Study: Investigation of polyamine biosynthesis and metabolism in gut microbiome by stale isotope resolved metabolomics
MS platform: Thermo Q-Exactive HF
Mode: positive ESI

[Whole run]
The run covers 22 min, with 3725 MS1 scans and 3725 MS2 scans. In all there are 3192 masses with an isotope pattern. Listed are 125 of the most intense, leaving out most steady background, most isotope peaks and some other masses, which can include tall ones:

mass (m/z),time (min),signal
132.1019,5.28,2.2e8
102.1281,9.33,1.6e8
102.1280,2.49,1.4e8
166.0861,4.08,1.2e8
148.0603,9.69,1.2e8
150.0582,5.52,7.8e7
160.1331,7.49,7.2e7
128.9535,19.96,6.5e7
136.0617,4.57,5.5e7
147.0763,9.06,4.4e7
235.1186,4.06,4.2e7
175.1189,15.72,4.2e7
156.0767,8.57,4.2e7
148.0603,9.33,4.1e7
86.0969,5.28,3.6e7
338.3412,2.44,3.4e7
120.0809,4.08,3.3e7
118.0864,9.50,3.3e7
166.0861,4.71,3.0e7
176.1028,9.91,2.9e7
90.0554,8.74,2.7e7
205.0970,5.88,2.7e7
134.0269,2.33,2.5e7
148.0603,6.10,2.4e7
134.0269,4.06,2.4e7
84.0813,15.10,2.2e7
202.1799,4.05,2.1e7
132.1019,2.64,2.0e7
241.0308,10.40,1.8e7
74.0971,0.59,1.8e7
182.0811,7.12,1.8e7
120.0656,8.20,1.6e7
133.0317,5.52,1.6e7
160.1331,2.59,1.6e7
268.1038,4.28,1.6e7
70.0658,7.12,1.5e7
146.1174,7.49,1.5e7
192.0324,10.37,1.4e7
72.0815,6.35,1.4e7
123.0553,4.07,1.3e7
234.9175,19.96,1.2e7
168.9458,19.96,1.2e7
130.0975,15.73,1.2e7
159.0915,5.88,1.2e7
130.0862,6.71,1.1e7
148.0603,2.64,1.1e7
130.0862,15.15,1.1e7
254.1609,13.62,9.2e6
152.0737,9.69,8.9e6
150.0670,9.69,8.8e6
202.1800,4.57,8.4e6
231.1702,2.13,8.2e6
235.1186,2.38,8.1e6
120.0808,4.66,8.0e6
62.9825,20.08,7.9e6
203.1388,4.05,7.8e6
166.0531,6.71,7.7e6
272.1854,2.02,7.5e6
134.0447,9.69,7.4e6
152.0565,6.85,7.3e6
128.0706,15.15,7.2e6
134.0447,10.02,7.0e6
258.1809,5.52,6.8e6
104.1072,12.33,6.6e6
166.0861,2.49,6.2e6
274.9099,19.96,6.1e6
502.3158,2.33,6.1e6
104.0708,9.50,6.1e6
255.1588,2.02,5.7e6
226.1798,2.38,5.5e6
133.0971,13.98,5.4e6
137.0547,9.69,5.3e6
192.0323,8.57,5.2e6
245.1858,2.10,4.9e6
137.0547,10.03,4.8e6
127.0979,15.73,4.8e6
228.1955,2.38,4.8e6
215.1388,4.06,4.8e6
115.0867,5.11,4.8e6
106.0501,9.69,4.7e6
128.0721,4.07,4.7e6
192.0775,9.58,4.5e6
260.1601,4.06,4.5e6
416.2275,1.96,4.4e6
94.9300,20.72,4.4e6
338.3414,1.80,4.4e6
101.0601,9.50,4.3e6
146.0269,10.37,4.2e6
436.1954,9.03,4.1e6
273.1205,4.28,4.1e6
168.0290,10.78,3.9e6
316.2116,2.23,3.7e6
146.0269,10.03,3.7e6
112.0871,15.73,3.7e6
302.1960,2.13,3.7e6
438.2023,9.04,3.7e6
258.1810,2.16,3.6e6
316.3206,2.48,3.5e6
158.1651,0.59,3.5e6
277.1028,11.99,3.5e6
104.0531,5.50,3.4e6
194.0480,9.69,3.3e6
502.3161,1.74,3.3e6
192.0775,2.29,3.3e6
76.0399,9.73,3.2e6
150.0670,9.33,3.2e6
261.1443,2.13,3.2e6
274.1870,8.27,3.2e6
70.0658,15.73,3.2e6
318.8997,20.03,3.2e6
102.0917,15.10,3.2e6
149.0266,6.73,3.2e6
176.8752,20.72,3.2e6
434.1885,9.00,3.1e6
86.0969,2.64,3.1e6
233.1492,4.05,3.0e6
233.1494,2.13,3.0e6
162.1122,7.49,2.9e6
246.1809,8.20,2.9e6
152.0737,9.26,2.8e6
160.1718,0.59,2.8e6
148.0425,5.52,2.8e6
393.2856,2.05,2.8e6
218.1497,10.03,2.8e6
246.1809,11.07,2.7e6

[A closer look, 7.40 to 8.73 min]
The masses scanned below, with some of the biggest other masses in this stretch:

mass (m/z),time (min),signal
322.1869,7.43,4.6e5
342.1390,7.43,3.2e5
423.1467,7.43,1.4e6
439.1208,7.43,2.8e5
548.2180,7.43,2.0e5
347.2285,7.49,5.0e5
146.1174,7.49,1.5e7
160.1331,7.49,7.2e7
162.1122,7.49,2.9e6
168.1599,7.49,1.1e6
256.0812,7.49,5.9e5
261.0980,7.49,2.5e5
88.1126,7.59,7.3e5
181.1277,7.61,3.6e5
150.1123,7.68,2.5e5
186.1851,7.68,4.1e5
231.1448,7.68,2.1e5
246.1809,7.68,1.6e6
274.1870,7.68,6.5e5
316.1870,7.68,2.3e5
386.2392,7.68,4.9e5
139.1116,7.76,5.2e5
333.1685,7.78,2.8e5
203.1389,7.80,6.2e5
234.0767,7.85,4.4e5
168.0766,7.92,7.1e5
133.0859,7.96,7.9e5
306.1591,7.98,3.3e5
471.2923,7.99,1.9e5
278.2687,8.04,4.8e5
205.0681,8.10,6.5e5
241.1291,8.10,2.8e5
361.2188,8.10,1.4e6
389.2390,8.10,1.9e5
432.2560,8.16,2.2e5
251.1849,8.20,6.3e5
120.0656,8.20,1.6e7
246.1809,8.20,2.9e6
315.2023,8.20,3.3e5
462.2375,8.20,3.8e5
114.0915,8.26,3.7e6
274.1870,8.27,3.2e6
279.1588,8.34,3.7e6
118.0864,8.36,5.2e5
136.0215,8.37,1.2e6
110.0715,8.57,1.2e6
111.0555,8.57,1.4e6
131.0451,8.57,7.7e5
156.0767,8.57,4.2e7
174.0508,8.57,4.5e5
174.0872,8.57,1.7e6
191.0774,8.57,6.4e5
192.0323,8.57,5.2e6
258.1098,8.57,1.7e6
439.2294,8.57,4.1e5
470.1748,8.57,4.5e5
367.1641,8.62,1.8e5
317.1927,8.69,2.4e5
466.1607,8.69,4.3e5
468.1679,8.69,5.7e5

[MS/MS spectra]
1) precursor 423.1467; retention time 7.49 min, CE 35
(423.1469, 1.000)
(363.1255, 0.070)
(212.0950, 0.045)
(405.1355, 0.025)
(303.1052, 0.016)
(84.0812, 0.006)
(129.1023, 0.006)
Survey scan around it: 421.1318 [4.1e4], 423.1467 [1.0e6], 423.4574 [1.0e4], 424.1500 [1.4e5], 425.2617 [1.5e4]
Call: Ion formula C15H28NaO12+; adduct and structure open. Another ion of the same compound would help confirm this.

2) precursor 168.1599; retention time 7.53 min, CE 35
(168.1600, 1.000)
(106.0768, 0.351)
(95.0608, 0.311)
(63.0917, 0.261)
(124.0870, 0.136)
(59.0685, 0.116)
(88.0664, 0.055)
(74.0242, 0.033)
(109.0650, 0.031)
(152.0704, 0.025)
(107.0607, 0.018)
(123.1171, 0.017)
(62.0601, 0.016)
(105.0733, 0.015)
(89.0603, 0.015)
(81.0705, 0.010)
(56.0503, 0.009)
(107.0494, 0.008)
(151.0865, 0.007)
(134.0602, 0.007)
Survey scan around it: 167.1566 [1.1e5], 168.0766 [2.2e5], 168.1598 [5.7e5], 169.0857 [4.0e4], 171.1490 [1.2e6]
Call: No annotation.

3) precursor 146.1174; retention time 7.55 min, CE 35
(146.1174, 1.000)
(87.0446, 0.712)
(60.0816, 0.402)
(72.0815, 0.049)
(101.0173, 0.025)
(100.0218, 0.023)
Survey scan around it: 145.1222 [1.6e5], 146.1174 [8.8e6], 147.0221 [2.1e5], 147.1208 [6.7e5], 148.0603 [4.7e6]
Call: Ion formula C7H16NO2+; adduct and structure open.
Peaks: 146.1174 C7H16NO2+ (precursor) | 87.0446 C4H7O2+ | 72.0815 C4H10N+ | 60.0816 C3H10N+

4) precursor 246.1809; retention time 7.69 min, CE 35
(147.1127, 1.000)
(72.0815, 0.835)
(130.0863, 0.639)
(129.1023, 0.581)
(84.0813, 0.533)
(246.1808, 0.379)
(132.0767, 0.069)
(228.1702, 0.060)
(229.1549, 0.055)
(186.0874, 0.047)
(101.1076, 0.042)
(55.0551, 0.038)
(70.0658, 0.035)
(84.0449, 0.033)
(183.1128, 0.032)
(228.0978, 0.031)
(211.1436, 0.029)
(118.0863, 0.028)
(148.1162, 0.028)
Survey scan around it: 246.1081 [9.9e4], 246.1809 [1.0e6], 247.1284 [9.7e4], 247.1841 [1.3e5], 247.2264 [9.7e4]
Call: [M+H]+ of C11H23N3O3; a weak lead is Valyllysine, CC(C)C(N)C(=O)NC(CCCCN)C(=O)O or something close to it.
Peaks: 246.1808 C11H24N3O3+ (precursor) | 229.1549 C11H21N2O3+ | 147.1127 C6H15N2O2+ | 132.0767 C4H10N3O2+ | 130.0863 C6H12NO2+ | 129.1023 C6H13N2O+ | 101.1076 C5H13N2+ | 84.0813 C5H10N+ | 72.0815 C4H10N+

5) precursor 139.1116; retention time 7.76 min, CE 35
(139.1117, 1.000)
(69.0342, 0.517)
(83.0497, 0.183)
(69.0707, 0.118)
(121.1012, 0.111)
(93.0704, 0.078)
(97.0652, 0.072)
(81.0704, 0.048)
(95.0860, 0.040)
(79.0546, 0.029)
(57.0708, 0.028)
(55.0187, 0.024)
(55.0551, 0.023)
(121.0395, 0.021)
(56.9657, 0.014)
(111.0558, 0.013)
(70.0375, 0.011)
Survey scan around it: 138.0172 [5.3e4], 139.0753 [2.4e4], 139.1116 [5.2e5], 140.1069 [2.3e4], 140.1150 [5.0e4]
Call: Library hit: Isophorone; C9H14O; [M+H]+; CC1=CC(=O)CC(C)(C)C1.
Peaks: 139.1117 C9H15O+ (precursor) | 121.1012 C9H13+ | 97.0652 C6H9O+ | 95.0860 C7H11+ | 93.0704 C7H9+ | 83.0497 C5H7O+ | 81.0704 C6H9+ | 79.0546 C6H7+ | 69.0342 C4H5O+ | 55.0551 C4H7+

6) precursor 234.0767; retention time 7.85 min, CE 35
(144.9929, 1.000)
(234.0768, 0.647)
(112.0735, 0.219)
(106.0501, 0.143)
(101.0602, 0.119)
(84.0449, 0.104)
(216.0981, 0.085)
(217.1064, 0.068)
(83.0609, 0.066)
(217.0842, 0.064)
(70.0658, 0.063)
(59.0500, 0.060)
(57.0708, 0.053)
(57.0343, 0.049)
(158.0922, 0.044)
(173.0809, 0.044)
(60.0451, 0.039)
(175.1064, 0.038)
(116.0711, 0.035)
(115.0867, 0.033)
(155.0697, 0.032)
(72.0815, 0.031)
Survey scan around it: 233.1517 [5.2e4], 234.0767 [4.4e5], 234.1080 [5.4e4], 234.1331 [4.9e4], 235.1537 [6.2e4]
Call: Ion formula C7H17NNaO4S+; adduct and structure open. Another ion of the same compound would help confirm this.
Peaks: 234.0768 C7H17NNaO4S+ (precursor) | 144.9929 C3H6NaO3S+ | 112.0735 C4H11NNaO+ | 106.0501 C3H8NO3+ | 101.0602 C5H9O2+ | 84.0449 C4H6NO+ | 70.0658 C4H8N+ | 59.0500 C3H7O+ | 57.0708 C4H9+ | 57.0343 C3H5O+

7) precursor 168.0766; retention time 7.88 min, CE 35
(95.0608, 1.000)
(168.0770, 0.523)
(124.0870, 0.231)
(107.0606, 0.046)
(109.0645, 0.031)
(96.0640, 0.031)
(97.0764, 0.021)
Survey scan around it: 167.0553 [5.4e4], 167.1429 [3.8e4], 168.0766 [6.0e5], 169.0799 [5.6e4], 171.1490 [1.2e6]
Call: [M+H]+ of C7H9N3O2, probably Spinacine, O=C(O)C1Cc2[nH]cnc2CN1. Class: Carboxylic acids and derivatives.
Ranked candidates for C7H9N3O2 [M+H]+: Spinacine, O=C(O)C1Cc2[nH]cnc2CN1 (85%) | not listed (15%)
Peaks: 168.0770 C7H10N3O2+ (precursor) | 124.0870 C6H10N3+ | 107.0606 C6H7N2+ | 95.0608 C5H7N2+

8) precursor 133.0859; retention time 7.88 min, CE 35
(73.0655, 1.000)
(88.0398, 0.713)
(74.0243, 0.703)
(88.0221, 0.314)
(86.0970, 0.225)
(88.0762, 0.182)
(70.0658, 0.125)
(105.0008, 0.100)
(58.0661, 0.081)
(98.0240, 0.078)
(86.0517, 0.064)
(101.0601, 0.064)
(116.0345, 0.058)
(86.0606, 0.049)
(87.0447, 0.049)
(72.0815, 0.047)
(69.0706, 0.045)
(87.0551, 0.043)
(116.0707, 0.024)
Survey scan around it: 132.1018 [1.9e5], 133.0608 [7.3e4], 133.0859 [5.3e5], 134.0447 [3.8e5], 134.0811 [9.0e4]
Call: Precursor loses C2H4O2 to 73.0655. By mass alone: 101.0601 C5H9O2+, 88.0762 C4H10NO+, 88.0398 C3H6NO2+, 74.0243 C2H4NO2+, 73.0655 C4H9O+, 70.0658 C4H8N+.

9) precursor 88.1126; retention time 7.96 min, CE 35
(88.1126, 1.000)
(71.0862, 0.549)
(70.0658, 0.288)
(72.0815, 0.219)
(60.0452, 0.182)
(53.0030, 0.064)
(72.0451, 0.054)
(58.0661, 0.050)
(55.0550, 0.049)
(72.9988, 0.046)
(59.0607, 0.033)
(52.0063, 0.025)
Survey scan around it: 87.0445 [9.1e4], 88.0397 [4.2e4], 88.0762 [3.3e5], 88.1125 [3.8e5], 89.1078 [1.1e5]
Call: C5H14N+; most likely C5H13N as [M+H]+. No structure assigned.
Ranked candidates for C5H13N [M+H]+: Isoamylamine, CC(C)CCN (12%) | 2-Amino-3-methylbutane, CC(C)C(C)N (5%) | not listed (83%)
Peaks: 88.1126 C5H14N+ (precursor) | 72.0815 C4H10N+ | 71.0862 C5H11+ | 58.0661 C3H8N+

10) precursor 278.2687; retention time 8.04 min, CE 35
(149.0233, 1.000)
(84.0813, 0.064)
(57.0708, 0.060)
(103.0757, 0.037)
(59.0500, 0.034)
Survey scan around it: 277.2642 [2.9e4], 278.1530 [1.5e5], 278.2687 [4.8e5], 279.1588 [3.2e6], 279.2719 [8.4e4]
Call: Ion formula C15H36NO3+; adduct and structure open. Another ion of the same compound would help confirm this.

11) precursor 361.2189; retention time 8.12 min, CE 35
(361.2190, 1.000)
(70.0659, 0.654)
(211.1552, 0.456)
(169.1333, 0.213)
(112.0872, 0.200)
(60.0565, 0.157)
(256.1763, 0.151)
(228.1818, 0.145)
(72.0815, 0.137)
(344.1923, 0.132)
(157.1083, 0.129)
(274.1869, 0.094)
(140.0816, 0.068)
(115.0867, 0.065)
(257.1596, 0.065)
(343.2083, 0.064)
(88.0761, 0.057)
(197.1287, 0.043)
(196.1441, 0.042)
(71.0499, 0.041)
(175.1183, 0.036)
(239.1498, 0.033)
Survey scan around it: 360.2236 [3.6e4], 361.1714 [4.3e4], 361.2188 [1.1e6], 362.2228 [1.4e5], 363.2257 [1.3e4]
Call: [M+H]+ of C14H28N6O5; a weak lead is Arg-Val-Ser, CC(C)C(NC(=O)C(N)CCCN=C(N)N)C(=O)NC(CO)C(=O)O or something close to it.
Peaks: 361.2190 C14H29N6O5+ (precursor) | 228.1818 C10H22N5O+ | 211.1552 C10H19N4O+ | 197.1287 C10H17N2O2+ | 169.1333 C9H17N2O+ | 157.1083 C6H13N4O+ | 140.0816 C6H10N3O+ | 115.0867 C5H11N2O+ | 112.0872 C5H10N3+ | 88.0761 C4H10NO+ | 72.0815 C4H10N+ | 71.0499 C4H7O+ | 70.0659 C4H8N+

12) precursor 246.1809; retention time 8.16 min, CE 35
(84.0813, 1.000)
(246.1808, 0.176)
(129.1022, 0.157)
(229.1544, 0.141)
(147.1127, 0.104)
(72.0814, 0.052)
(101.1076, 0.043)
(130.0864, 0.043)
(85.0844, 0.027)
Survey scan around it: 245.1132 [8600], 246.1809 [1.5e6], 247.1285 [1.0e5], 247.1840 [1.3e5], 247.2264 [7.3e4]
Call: C11H24N3O3+; most likely C11H23N3O3 as [M+H]+. No structure assigned. Class: Carboxylic acids and derivatives.
Peaks: 246.1808 C11H24N3O3+ (precursor) | 229.1544 C11H21N2O3+ | 147.1127 C6H15N2O2+ | 130.0864 C6H12NO2+ | 129.1022 C6H13N2O+ | 101.1076 C5H13N2+ | 84.0813 C5H10N+ | 72.0814 C4H10N+

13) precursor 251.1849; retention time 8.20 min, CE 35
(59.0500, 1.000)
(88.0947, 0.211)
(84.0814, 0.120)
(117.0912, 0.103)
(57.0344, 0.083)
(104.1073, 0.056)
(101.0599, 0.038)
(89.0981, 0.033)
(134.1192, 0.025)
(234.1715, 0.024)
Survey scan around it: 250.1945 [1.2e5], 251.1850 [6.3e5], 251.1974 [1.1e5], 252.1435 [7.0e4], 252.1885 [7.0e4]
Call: By mass alone: 117.0912 C6H13O2+, 104.1073 C5H14NO+, 84.0814 C5H10N+.

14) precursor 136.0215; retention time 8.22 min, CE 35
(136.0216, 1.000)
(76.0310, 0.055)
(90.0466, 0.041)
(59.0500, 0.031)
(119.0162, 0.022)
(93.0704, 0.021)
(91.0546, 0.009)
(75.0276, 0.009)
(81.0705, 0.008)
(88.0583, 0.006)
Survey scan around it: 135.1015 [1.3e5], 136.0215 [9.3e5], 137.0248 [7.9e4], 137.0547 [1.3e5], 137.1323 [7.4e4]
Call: No confident match or formula.

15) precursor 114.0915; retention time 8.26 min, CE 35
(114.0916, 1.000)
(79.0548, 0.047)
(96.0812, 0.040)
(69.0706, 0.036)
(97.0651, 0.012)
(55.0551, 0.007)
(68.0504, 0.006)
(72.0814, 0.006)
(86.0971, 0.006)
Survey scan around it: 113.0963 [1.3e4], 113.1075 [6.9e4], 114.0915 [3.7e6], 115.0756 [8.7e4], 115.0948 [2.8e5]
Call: Ion formula C6H12NO+; adduct and structure open.
Peaks: 114.0916 C6H12NO+ (precursor) | 97.0651 C6H9O+ | 96.0812 C6H10N+ | 86.0971 C5H12N+ | 79.0548 C6H7+ | 72.0814 C4H10N+ | 69.0706 C5H9+ | 68.0504 C4H6N+ | 55.0551 C4H7+

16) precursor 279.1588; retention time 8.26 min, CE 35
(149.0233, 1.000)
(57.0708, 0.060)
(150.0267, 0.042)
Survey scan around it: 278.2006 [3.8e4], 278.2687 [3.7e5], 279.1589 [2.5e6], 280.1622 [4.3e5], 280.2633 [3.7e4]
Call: [M+H]+ of C16H22O4; a weak lead is Dibutyl phthalate, CCCCOC(=O)c1ccccc1C(=O)OCCCC or something close to it.
Peaks: 149.0233 C8H5O3+ | 57.0708 C4H9+

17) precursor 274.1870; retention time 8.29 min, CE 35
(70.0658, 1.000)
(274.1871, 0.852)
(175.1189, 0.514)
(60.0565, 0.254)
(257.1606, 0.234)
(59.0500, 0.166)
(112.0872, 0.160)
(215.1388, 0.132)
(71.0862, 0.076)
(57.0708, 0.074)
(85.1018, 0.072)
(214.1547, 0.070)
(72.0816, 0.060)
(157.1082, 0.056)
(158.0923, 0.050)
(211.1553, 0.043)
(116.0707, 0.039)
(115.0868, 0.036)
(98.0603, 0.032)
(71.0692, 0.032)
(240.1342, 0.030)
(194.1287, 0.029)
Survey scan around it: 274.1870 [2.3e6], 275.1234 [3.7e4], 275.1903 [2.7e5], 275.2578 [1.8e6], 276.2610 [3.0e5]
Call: C11H24N5O3+; most likely C11H23N5O3 as [M+H]+. No structure assigned.
Ranked candidates for C11H23N5O3 [M+H]+: Arg-Val, CC(C)C(NC(=O)C(N)CCCNC(=N)N)C(=O)O (20%) | not listed (80%)
Peaks: 274.1871 C11H24N5O3+ (precursor) | 211.1553 C10H19N4O+ | 175.1189 C6H15N4O2+ | 158.0923 C6H12N3O2+ | 157.1082 C6H13N4O+ | 112.0872 C5H10N3+ | 85.1018 C6H13+ | 72.0816 C4H10N+ | 71.0862 C5H11+ | 70.0658 C4H8N+ | 59.0500 C3H7O+ | 57.0708 C4H9+

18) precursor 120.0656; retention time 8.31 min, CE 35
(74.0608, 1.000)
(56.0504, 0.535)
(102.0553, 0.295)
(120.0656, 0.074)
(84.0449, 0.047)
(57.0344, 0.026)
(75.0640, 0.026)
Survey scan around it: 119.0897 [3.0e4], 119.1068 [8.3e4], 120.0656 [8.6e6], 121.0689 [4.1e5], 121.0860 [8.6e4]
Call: C4H10NO3+; most likely C4H9NO3 as [M+H]+. No structure assigned.
Ranked candidates for C4H9NO3 [M+H]+: threonine, CC(O)C(N)C(=O)O (16%) | not listed (84%)
Peaks: 120.0656 C4H10NO3+ (precursor) | 102.0553 C4H8NO2+ | 84.0449 C4H6NO+ | 74.0608 C3H8NO+ | 56.0504 C3H6N+

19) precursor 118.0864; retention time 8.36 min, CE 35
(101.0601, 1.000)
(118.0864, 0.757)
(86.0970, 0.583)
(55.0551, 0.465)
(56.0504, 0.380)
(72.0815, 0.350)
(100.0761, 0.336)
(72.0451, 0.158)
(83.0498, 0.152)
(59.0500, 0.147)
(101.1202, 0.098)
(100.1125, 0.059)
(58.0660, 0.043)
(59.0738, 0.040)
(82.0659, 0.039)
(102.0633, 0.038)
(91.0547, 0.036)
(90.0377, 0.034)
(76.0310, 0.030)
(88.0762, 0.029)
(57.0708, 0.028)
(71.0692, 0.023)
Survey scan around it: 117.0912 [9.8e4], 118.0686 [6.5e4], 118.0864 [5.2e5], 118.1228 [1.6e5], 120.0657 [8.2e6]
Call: Ion formula C5H12NO2+; adduct and structure open.
Peaks: 118.0864 C5H12NO2+ (precursor) | 101.0601 C5H9O2+ | 100.0761 C5H10NO+ | 83.0498 C5H7O+ | 72.0815 C4H10N+ | 72.0451 C3H6NO+ | 59.0500 C3H7O+ | 58.0660 C3H8N+ | 56.0504 C3H6N+ | 55.0551 C4H7+

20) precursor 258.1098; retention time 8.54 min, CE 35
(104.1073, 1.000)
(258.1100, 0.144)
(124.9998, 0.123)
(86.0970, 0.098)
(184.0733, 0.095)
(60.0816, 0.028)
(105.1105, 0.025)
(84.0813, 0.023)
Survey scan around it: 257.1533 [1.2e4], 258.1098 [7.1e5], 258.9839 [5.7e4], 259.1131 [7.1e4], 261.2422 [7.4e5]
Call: Glycero-3-phosphocholine, C8H20NO6P, [M+H]+, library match (level 2). SMILES C[N+](C)(C)CCOP(=O)([O-])OCC(O)CO.
Peaks: 258.1100 C8H21NO6P+ (precursor) | 184.0733 C5H15NO4P+ | 124.9998 C2H6O4P+ | 104.1073 C5H14NO+ | 86.0970 C5H12N+ | 60.0816 C3H10N+

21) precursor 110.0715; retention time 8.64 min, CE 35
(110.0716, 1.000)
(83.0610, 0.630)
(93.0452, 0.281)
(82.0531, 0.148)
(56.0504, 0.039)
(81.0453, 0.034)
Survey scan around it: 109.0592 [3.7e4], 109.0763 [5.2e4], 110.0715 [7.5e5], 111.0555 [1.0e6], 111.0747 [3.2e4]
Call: Ion formula C5H8N3+; adduct and structure open. May be an in-source fragment.
Peaks: 110.0716 C5H8N3+ (precursor) | 93.0452 C5H5N2+ | 83.0610 C4H7N2+ | 81.0453 C4H5N2+ | 56.0504 C3H6N+

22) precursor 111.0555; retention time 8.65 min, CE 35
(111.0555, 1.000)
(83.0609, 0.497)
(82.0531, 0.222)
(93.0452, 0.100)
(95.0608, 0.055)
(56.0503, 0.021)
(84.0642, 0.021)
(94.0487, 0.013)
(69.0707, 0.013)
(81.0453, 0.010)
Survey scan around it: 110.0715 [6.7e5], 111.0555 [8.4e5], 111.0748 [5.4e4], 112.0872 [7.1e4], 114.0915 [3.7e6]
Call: [M+H]+ of C5H6N2O, probably Imidazole-4-acetaldehyde, O=CCc1c[nH]cn1. Class: Azoles.
Ranked candidates for C5H6N2O [M+H]+: Imidazole-4-acetaldehyde, O=CCc1c[nH]cn1 (72%) | not listed (28%)
Peaks: 111.0555 C5H7N2O+ (precursor) | 93.0452 C5H5N2+ | 83.0609 C4H7N2+ | 56.0503 C3H6N+

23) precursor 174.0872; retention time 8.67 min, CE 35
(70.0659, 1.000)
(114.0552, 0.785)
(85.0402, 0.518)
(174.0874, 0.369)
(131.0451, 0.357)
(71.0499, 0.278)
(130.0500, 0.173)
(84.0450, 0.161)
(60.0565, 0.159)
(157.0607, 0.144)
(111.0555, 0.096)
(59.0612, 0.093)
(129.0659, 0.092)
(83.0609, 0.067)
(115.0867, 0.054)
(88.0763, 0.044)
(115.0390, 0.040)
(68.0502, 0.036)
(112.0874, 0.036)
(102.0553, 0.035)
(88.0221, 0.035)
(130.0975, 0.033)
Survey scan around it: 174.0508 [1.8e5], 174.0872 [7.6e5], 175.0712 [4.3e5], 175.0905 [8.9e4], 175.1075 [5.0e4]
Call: Tentative composition C6H12N3O3+.
Ranked candidates for C6H11N3O3 [M+H]+: 2-oxoarginine, N=C(N)NCCCC(=O)C(=O)O (29%) | not listed (71%)
Peaks: 174.0874 C6H12N3O3+ (precursor) | 157.0607 C6H9N2O3+ | 131.0451 C4H7N2O3+ | 130.0500 C5H8NO3+ | 129.0659 C5H9N2O2+ | 115.0867 C5H11N2O+ | 115.0390 C5H7O3+ | 114.0552 C5H8NO2+ | 111.0555 C5H7N2O+ | 88.0763 C4H10NO+ | 85.0402 C3H5N2O+ | 84.0450 C4H6NO+ | 83.0609 C4H7N2+ | 71.0499 C4H7O+ | 70.0659 C4H8N+ | 59.0612 C2H7N2+

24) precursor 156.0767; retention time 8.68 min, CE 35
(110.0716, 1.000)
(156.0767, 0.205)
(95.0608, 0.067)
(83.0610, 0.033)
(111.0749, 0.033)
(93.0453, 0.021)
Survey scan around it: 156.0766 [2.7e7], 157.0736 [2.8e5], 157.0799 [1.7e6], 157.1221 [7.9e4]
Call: histidine, NC(Cc1c[nH]cn1)C(=O)O; C6H9N3O2, [M+H]+. No standard was run.
Ranked candidates for C6H9N3O2 [M+H]+: histidine, NC(Cc1c[nH]cn1)C(=O)O (91%) | not listed (9%)
Peaks: 156.0767 C6H10N3O2+ (precursor) | 110.0716 C5H8N3+ histidine immonium | 95.0608 C5H7N2+

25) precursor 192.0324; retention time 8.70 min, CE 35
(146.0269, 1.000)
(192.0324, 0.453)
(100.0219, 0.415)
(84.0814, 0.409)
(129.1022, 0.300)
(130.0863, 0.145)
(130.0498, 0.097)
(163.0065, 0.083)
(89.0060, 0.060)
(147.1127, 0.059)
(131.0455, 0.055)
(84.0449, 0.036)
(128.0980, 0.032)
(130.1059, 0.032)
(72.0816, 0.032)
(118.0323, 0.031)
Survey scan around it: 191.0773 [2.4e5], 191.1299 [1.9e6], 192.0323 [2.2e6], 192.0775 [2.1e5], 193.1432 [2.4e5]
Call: C6H10NO4S+; most likely C6H9NO4S as [M+H]+. No structure assigned.
Ranked candidates for C6H9NO4S [M+H]+: thiomorpholine-2,5-dicarboxylic acid, O=C(O)C1CSC(C(=O)O)CN1 (34%) | 2-methyl-1,3-thiazolidine-2,4-dicarboxylic acid, CC1(C(=O)O)NC(C(=O)O)CS1 (19%) | thiomorpholine-3,5-dicarboxylic acid, O=C(O)C1CSCC(C(=O)O)N1 (9%) | not listed (38%)
Peaks: 192.0324 C6H10NO4S+ (precursor) | 163.0065 C5H7O4S+ | 146.0269 C5H8NO2S+ | 130.0498 C5H8NO3+ | 100.0219 C4H6NS+ | 89.0060 C3H5OS+ | 84.0814 C5H10N+

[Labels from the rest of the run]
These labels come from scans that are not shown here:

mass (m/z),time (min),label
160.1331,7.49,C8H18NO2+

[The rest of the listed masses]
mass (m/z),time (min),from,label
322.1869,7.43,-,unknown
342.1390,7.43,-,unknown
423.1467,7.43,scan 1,probably C15H28NaO12+
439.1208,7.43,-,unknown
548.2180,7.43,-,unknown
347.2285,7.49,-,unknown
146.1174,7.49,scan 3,C7H16NO2+
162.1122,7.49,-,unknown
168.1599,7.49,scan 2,unknown
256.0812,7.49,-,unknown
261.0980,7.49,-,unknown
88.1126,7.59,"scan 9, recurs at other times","probably C5H13N [M+H]+ (perhaps background, or a peak's tail)"
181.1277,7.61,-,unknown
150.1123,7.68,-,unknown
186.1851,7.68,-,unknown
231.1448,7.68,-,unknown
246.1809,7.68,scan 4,"tentatively Valyllysine or an isomer, C11H23N3O3 [M+H]+"
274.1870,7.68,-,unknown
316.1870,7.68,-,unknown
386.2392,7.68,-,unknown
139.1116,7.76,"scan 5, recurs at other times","putatively Isophorone, C9H14O [M+H]+ (perhaps background, or a peak's tail)"
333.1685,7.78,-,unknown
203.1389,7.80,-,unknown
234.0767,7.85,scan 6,probably C7H17NNaO4S+
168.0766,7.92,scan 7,"likely Spinacine, C7H9N3O2 [M+H]+"
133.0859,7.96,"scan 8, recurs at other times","unknown (perhaps background, or a peak's tail)"
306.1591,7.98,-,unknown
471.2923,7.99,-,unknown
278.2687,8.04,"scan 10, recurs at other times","probably C15H36NO3+ (perhaps background, or a peak's tail)"
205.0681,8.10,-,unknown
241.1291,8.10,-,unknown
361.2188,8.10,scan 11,"tentatively Arg-Val-Ser or an isomer, C14H28N6O5 [M+H]+"
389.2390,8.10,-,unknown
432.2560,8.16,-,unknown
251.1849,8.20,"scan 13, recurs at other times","unknown (perhaps background, or a peak's tail)"
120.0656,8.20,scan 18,probably C4H9NO3 [M+H]+
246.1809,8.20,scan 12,probably C11H23N3O3 [M+H]+
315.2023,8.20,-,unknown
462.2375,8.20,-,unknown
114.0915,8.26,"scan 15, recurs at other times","C6H12NO+ (perhaps background, or a peak's tail)"
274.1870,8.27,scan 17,probably C11H23N5O3 [M+H]+
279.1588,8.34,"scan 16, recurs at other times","tentatively Dibutyl phthalate or an isomer, C16H22O4 [M+H]+, usually a lab contaminant (perhaps background, or a peak's tail)"
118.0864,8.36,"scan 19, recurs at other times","C5H12NO2+ (perhaps background, or a peak's tail)"
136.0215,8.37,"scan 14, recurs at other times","unknown (perhaps background, or a peak's tail)"
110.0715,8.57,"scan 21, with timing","C5H8N3+, probably an in-source fragment of the molecule that gives 156.0767 (histidine)"
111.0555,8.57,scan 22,"likely Imidazole-4-acetaldehyde, C5H6N2O [M+H]+"
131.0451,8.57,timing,probably an in-source fragment of the molecule that gives 174.0872 (tentatively C6H12N3O3+)
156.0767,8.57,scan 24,"histidine, C6H9N3O2 [M+H]+"
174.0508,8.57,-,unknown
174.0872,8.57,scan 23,tentatively C6H12N3O3+
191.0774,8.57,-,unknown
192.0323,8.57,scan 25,probably C6H9NO4S [M+H]+
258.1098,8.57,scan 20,"putatively Glycero-3-phosphocholine, C8H20NO6P [M+H]+"
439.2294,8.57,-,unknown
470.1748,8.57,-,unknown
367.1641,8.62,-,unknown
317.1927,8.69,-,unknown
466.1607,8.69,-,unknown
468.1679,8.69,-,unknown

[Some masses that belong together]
- At 8.57 min, 2 masses probably come from one molecule, histidine (C6H9N3O2): 156.0767 [M+H]+ and 110.0715 fragment.